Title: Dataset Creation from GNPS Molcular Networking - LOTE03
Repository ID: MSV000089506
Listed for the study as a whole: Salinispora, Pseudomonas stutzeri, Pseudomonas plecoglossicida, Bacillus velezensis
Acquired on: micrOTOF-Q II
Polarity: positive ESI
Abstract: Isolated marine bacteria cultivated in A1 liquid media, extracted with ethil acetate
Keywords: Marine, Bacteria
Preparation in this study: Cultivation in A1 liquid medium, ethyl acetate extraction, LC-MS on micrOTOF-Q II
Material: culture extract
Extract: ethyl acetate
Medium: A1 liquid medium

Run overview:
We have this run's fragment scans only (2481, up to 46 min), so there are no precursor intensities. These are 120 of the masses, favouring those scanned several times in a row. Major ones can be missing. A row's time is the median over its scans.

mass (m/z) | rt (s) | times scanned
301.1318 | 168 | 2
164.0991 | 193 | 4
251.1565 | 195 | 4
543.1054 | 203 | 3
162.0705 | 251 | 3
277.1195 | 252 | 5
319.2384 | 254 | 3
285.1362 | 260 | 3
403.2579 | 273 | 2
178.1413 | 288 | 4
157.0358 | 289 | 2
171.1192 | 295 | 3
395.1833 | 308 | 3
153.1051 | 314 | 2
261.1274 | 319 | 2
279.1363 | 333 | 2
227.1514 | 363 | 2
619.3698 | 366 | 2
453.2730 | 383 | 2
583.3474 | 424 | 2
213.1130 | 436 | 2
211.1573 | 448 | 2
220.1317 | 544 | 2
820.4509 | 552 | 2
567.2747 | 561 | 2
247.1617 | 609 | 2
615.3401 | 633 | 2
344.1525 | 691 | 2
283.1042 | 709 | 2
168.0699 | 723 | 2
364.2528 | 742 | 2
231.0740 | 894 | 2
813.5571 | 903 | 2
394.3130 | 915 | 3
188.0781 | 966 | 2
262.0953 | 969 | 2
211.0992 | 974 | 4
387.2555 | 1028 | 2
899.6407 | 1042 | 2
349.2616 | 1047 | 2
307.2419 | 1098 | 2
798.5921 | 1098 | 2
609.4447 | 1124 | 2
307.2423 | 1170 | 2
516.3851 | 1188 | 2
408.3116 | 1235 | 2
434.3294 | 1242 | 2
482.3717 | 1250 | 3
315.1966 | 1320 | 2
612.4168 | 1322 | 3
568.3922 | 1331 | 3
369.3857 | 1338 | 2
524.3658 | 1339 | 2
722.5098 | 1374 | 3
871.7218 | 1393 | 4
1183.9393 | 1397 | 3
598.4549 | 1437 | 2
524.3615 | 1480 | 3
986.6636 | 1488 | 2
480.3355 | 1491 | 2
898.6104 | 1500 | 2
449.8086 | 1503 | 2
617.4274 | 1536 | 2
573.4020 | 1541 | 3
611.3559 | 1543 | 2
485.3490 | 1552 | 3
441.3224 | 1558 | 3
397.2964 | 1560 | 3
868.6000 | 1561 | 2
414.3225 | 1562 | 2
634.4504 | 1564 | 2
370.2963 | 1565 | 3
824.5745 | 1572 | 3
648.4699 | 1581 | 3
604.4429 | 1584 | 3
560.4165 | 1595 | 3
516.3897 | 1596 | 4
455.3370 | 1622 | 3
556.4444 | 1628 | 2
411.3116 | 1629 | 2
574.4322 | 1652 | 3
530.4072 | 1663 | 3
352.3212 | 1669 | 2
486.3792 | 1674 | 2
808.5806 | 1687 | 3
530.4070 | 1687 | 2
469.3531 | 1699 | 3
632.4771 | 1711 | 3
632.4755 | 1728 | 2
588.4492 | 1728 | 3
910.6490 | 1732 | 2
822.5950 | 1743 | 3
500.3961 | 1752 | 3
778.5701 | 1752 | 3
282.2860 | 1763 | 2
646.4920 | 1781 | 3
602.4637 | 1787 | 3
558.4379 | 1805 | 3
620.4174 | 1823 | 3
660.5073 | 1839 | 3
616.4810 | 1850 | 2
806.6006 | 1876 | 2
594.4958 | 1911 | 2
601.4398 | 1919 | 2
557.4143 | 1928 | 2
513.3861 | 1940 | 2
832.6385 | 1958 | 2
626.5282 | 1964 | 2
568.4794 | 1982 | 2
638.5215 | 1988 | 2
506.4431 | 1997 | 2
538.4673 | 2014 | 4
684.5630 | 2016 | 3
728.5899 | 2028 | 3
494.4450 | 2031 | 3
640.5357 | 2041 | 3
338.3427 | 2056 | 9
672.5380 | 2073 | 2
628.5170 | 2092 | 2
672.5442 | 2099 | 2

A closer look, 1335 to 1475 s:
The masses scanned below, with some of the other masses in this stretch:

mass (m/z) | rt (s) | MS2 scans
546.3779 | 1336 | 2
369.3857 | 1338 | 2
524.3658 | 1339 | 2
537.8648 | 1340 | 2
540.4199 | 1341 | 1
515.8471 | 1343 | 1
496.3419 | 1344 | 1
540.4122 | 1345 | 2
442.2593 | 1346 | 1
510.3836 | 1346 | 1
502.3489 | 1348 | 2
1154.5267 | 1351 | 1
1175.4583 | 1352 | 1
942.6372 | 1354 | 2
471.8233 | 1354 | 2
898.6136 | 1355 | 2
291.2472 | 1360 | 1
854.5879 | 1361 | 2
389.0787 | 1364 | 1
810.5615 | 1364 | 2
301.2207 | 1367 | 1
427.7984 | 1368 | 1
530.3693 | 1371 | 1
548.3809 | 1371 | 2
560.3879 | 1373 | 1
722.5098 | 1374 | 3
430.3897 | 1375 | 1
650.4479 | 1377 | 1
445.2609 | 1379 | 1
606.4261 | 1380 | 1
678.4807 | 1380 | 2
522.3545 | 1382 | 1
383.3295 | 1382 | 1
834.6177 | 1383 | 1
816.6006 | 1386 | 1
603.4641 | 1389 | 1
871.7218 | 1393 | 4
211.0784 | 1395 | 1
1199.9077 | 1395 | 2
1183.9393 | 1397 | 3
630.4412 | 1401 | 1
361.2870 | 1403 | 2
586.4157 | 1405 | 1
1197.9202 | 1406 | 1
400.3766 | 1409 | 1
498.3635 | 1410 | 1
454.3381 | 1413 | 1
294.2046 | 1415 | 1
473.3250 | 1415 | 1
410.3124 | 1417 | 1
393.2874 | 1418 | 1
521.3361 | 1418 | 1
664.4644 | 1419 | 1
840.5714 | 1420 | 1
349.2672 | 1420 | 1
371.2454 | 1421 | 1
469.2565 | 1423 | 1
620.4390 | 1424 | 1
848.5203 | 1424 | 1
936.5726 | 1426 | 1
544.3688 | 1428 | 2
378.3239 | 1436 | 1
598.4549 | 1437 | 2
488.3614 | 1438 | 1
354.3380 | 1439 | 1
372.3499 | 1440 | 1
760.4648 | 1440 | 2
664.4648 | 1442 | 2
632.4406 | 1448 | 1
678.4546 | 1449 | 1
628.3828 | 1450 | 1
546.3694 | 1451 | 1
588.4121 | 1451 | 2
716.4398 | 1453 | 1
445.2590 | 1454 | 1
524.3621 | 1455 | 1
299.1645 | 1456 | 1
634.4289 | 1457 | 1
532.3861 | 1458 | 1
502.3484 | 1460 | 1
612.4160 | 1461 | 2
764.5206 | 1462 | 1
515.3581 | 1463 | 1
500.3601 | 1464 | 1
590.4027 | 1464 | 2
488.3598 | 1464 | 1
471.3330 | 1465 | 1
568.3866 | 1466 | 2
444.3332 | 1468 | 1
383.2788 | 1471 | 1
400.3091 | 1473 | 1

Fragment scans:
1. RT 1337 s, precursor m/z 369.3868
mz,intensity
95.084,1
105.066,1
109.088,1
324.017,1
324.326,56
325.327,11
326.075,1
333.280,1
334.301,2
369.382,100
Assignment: Best ion formula, uncertain: C23H49N2O+. This scan alone may not settle the call.
Ranked candidates for C23H48N2O [M+H]+: Stearamidopropyl dimethylamine, CCCCCCCCCCCCCCCCCC(=O)NCCCN(C)C, p=0.24; N-[3-(dimethylamino)propyl]-16-methylheptadecanamide, CC(C)CCCCCCCCCCCCCCC(=O)NCCCN(C)C, p=0.12; other, p=0.64
Peak formulas, by exact mass: 324.326 C21H42NO+ (loss of C2H7N); 369.382 precursor

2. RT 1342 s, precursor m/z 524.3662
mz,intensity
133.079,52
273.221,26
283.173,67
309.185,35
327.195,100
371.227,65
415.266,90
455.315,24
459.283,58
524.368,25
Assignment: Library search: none. No confident formula.

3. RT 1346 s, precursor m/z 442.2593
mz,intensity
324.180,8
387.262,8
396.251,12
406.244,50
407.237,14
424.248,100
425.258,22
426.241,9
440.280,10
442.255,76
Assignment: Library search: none. No confident formula. Neutral losses: H2O to 424.248, CH2O2 to 396.251.

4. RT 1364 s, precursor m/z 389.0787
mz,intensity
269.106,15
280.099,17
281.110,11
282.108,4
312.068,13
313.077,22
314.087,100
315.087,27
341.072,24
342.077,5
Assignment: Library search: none. Tentative formulas, best first: C13H17N4O8S+ 0.12. Neutral losses: CH4S to 341.072.

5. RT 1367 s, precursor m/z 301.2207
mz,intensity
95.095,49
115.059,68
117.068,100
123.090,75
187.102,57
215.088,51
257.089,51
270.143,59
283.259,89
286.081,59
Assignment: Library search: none. No confident formula.

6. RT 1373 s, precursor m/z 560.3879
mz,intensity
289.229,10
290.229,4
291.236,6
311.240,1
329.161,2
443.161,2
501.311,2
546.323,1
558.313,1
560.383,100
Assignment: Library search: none. No confident formula. Neutral losses: C3H9N to 501.311.

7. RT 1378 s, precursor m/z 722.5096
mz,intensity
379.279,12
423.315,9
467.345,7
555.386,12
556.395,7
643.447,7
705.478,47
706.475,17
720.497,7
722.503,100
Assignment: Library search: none. Tentative formulas, best first: C41H73NO7P+ 0.14. Neutral losses: NH3 to 705.478.

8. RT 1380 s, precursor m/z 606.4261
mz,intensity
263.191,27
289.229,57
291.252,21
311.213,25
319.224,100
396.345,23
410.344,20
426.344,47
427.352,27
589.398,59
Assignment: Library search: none. Tentative formulas, best first: C37H56N3O4+ 0.29. Neutral losses: NH3 to 589.398.

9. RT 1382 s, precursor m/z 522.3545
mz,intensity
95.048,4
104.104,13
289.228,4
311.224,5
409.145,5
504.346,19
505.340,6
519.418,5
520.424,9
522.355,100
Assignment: Best ion formula, uncertain: C26H53NO7P+. This scan alone may not settle the call.

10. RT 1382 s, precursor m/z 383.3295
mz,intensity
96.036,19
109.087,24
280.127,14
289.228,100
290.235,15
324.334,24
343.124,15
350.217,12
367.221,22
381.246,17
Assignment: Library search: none. Tentative formulas, best first: C22H43N2O3+ 0.42.

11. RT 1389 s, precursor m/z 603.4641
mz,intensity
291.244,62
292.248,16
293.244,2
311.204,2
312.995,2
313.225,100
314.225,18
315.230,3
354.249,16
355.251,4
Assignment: Best ion formula, uncertain: C36H60N4NaO2+.
Peak formulas, by exact mass: 314.225 C19H28N3O+; 354.249 C20H33N3NaO+

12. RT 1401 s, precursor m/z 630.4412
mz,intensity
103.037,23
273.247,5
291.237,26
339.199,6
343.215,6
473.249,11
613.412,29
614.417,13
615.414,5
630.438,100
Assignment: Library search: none. Tentative formulas, best first: C34H64NO7S+ 0.42. Neutral losses: NH3 to 613.412. By mass alone: 103.037 C4H7O3+.

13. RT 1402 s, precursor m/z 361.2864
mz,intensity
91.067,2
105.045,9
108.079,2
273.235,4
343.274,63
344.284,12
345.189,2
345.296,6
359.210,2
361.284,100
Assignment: Best ion formula, uncertain: C22H37N2O2+.
Peak formulas, by exact mass: 105.045 C6H5N2+; 273.235 C18H29N2+ (loss of C4H8O2); 343.274 C22H35N2O+ (loss of H2O); 361.284 precursor

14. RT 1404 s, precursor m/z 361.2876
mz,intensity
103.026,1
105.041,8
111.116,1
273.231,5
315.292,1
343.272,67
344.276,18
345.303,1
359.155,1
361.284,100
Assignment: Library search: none. Tentative formulas, best first: C22H37N2O2+ 0.16.

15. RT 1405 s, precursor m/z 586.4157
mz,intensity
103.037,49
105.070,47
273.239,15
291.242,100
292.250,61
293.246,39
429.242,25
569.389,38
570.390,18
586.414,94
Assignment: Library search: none. No confident formula. Neutral losses: NH3 to 569.389.

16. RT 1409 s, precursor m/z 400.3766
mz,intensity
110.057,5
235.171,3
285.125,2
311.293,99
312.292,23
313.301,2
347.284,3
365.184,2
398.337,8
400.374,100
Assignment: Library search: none. Tentative formulas, best first: C24H50NO3+ 0.28.

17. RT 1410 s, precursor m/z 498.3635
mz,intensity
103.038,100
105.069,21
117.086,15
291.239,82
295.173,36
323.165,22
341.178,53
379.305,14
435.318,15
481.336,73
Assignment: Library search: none. No confident formula. Neutral losses: NH3 to 481.336. By mass alone: 103.038 C4H7O3+.

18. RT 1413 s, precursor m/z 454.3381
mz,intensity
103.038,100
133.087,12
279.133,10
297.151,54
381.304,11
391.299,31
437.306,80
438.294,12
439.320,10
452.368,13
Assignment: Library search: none. Tentative formulas, best first: C26H48NO3S+ 0.26. By mass alone: 103.038 C4H7O3+.

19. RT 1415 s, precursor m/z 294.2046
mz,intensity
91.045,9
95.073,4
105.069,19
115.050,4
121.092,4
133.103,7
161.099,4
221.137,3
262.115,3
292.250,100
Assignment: Best ion formula, uncertain: C17H28NO3+. This scan alone may not settle the call. Some main peaks are unassigned, so the spectrum may be mixed.

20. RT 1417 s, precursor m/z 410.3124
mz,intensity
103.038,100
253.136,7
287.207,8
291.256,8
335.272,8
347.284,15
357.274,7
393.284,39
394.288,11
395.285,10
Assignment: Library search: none. No confident formula. Neutral losses: NH3 to 393.284. By mass alone: 103.038 C4H7O3+.

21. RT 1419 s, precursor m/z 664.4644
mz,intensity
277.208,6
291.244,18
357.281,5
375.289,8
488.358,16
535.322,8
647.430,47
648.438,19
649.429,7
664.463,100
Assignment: Ion formula C34H66NO11+; adduct and structure open. This scan alone may not settle the call.

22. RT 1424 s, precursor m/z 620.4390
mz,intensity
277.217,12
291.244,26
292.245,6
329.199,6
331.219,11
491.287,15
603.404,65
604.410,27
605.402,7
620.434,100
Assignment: Best ion formula, uncertain: C32H62NO10+. This scan alone may not settle the call.

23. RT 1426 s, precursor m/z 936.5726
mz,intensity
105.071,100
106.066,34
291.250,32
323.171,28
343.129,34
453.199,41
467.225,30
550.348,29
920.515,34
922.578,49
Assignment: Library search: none. No confident formula. By mass alone: 106.066 C7H8N+.

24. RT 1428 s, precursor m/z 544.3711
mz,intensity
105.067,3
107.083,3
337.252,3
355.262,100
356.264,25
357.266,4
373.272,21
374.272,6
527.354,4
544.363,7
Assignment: Likely formula C32H46O6 ([M+NH4]+, ion C32H50NO6+). Class: Steroids and steroid derivatives.
Peak formulas, by exact mass: 355.262 C24H35O2+ (loss of C8H15NO4); 373.272 C24H37O3+ (loss of C8H13NO3); 374.272 C23H36NO3+ (loss of C9H14O3); 544.363 precursor

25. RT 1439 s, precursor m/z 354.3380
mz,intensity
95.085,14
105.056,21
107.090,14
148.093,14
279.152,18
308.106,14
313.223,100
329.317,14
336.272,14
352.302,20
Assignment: Best ion formula, uncertain: C22H44NO2+. This ion alone may not settle the call. Some main peaks are unassigned, so the spectrum may be mixed.

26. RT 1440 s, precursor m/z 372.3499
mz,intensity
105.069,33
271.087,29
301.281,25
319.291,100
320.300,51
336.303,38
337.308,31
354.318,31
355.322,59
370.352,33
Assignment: Best ion formula, uncertain: C22H46NO3+. Some main peaks are unassigned, so the spectrum may be mixed.

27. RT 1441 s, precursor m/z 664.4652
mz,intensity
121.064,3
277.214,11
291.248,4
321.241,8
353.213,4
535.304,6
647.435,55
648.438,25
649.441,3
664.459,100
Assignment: Ion formula C34H66NO11+; adduct and structure open.
Peak formulas, by exact mass: 121.064 C8H9O+; 277.214 C18H29O2+; 321.241 C20H33O3+; 647.435 C34H63O11+ (loss of NH3)

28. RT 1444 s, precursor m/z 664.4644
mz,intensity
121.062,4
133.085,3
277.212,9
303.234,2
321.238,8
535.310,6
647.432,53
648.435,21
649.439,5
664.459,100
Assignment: Ion formula C34H66NO11+; adduct and structure open. Class: Benzene and substituted derivatives.
Peak formulas, by exact mass: 133.085 C6H13O3+; 303.234 C20H31O2+; 535.310 C26H47O11+ (loss of C8H19N); 647.432 C34H63O11+ (loss of NH3); 664.459 precursor

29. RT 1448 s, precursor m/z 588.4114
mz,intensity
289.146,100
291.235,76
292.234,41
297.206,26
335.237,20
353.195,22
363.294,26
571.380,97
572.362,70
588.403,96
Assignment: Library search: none. No confident formula. Neutral losses: NH3 to 571.380.

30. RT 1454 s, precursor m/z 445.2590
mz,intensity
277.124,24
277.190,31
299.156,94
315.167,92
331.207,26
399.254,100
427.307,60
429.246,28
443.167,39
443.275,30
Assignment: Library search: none. No confident formula. Neutral losses: CH2O2 to 399.254.

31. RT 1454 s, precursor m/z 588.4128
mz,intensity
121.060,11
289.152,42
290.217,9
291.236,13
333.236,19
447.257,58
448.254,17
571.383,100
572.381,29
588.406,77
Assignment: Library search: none. No confident formula. Neutral losses: NH3 to 571.383.

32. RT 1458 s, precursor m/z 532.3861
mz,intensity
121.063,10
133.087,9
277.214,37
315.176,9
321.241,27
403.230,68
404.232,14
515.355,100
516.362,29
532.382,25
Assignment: Tentatively CC(C)(C)CC(C)(C)c1ccc(OCCOCCOCCOCCOCCOCCOCCO)cc1 (C28H50O8, [M+NH4]+). Class: Benzene and substituted derivatives.
Ranked candidates for C28H50O8 [M+NH4]+: CC(C)(C)CC(C)(C)c1ccc(OCCOCCOCCOCCOCCOCCOCCO)cc1, p=0.63; CCCCCC(C)(C)c1ccc(OCCOCCOCCOCCOCCOCCOCCO)cc1, p=0.03; other, p=0.34
Peak formulas, by exact mass: 121.063 C8H9O+; 277.214 C18H29O2+; 403.230 C20H35O8+ (loss of C8H19N); 515.355 C28H51O8+ (loss of NH3); 532.382 precursor

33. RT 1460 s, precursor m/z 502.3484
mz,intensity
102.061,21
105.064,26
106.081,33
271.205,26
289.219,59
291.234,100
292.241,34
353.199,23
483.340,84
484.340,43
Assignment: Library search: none. No confident formula. Neutral losses: H2O to 484.340. By mass alone: 105.064 C3H9N2O2+.

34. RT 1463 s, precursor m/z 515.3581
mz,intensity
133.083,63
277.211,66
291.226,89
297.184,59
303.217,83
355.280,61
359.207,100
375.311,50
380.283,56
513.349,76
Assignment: Appears at about the same time as scan 32, and the two masses fit one molecule, C28H50O8, as [M+NH4]+ there and [M+H]+ here. That would make the ion C28H51O8+.

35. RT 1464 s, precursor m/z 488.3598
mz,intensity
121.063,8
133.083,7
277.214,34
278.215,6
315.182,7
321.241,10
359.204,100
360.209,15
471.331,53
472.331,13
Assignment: Likely CC(C)(C)CC(C)(C)c1ccc(OCCOCCOCCOCCOCCOCCO)cc1 (C26H46O7, [M+NH4]+). Class: Benzene and substituted derivatives.
Ranked candidates for C26H46O7 [M+NH4]+: CC(C)(C)CC(C)(C)c1ccc(OCCOCCOCCOCCOCCOCCO)cc1, p=0.74; other, p=0.26
Peak formulas, by exact mass: 121.063 C8H9O+; 315.182 C16H27O6+ (loss of C10H23NO); 359.204 C18H31O7+ from *c1ccc(OCCOCCOCCOCCOCCOCCO)cc1; 471.331 C26H47O7+ (loss of NH3); 472.331 C25H46NO7+ (loss of CH4)

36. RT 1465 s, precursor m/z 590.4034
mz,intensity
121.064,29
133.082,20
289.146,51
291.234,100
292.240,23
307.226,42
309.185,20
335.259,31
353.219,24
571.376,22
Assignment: Level 4: C33H50F3N5O | [M+H]+.
Peak formulas, by exact mass: 121.064 C8H9O+; 133.082 C7H11F2+; 291.234 C14H29F2N4+; 309.185 C19H24F3+

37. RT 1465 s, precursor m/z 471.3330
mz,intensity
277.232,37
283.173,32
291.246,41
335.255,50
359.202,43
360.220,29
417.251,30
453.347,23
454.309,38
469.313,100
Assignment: Appears at about the same time as scan 35, and the two masses fit one molecule, C26H46O7, as [M+NH4]+ there and [M+H]+ here. That would make the ion C26H47O7+.

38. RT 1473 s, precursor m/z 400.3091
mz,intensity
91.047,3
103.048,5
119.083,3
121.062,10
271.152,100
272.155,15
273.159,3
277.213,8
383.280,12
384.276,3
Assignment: Best ion formula, uncertain: C22H42NO5+. The call may need more than this one scan.
Ranked candidates for C22H38O5 [M+NH4]+: Triton X-45(n=4), CC(C)(C)CC(C)(C)c1ccc(OCCOCCOCCOCCO)cc1, p=0.32; other, p=0.68
Peak formulas, by exact mass: 271.152 C14H23O5+ (loss of C8H19N); 383.280 C22H39O5+ (loss of NH3)

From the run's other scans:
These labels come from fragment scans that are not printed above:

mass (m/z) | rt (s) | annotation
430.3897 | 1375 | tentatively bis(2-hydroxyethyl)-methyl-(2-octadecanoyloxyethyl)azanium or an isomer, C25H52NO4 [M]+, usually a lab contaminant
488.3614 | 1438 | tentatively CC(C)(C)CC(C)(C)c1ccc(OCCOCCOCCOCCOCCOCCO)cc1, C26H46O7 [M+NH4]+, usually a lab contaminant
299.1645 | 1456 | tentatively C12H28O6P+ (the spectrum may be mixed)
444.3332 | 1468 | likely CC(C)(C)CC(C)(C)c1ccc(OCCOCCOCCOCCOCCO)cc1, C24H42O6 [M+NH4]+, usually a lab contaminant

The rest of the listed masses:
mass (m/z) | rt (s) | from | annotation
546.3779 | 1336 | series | probably an ethoxylated polymer, in a series with steps of C2H4O
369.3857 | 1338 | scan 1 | tentatively C23H49N2O+
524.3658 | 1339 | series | probably an ethoxylated polymer, in a series with steps of C2H4O
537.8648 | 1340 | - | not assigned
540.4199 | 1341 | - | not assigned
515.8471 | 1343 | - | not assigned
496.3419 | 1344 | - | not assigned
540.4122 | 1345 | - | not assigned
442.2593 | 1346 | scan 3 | not assigned
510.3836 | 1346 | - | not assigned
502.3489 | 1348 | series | probably an ethoxylated polymer, in a series with steps of C2H4O
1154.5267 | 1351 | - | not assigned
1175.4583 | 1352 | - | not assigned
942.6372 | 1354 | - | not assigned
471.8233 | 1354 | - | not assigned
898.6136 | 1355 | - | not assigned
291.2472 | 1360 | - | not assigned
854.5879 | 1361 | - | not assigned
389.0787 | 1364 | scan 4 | not assigned
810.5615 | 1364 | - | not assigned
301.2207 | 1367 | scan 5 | not assigned
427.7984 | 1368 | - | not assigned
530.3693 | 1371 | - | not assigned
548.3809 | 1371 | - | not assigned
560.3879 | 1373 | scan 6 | not assigned
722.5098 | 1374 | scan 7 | not assigned
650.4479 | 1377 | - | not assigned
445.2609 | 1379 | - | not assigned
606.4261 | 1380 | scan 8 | not assigned
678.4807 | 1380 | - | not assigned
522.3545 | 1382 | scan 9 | tentatively C26H53NO7P+
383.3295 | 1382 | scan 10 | not assigned
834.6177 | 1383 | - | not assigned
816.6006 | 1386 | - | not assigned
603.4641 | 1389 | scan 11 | tentatively C36H60N4NaO2+
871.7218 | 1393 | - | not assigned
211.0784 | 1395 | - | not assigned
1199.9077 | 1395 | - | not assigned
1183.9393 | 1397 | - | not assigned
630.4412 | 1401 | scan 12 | not assigned
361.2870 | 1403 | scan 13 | tentatively C22H37N2O2+
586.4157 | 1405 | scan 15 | not assigned
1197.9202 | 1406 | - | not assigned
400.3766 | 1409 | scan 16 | not assigned
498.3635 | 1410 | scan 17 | not assigned
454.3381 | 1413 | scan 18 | not assigned
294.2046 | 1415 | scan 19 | tentatively C17H28NO3+ (the spectrum may be mixed)
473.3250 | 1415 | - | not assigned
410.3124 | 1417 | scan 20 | not assigned
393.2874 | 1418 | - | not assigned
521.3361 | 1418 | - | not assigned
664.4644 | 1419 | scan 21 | probably C34H66NO11+, in a PEG-type series, so probably a contaminant
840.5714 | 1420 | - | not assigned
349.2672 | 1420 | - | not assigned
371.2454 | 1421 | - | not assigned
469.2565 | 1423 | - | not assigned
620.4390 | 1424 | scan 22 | tentatively C32H62NO10+, in a PEG-type series, so probably a contaminant
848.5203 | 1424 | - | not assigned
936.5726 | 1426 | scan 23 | not assigned
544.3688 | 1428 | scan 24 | probably C32H46O6 [M+NH4]+
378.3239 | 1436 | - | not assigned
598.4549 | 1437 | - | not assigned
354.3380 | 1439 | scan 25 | tentatively C22H44NO2+ (the spectrum may be mixed)
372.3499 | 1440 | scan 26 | tentatively C22H46NO3+ (the spectrum may be mixed)
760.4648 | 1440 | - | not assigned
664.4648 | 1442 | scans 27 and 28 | C34H66NO11+, in a PEG-type series, so probably a contaminant
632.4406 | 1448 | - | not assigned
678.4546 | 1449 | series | probably an ethoxylated polymer, in a series with steps of C2H4O
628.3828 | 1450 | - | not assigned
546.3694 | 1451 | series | probably an ethoxylated polymer, in a series with steps of C2H4O
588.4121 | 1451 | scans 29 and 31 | not assigned
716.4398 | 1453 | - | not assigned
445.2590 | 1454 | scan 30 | not assigned
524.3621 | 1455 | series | probably an ethoxylated polymer, in a series with steps of C2H4O
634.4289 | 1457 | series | probably an ethoxylated polymer, in a series with steps of C2H4O
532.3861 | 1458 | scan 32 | tentatively CC(C)(C)CC(C)(C)c1ccc(OCCOCCOCCOCCOCCOCCOCCO)cc1, C28H50O8 [M+NH4]+, usually a lab contaminant
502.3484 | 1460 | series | probably an ethoxylated polymer, in a series with steps of C2H4O
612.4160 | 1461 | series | probably an ethoxylated polymer, in a series with steps of C2H4O
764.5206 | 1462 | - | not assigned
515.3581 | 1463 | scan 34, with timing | probably [M+H]+ of the molecule that gives 532.3861 (C28H50O8), usually a lab contaminant
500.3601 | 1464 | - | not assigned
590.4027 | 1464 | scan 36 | probably C33H50F3N5O [M+H]+
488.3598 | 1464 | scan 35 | likely CC(C)(C)CC(C)(C)c1ccc(OCCOCCOCCOCCOCCOCCO)cc1, C26H46O7 [M+NH4]+, usually a lab contaminant
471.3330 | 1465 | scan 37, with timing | probably [M+H]+ of the molecule that gives 488.3598 (C26H46O7), usually a lab contaminant
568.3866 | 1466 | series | probably an ethoxylated polymer, in a series with steps of C2H4O
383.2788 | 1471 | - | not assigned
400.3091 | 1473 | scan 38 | tentatively C22H42NO5+

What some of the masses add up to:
- At 1458 s, 2 masses probably come from one molecule, tentatively CC(C)(C)CC(C)(C)c1ccc(OCCOCCOCCOCCOCCOCCOCCO)cc1 (C28H50O8), usually a lab contaminant: 532.3861 [M+NH4]+ and 515.3581 [M+H]+.
- At 1464 s, 2 masses probably come from one molecule, likely CC(C)(C)CC(C)(C)c1ccc(OCCOCCOCCOCCOCCOCCO)cc1 (C26H46O7), usually a lab contaminant: 488.3598 [M+NH4]+ and 471.3330 [M+H]+.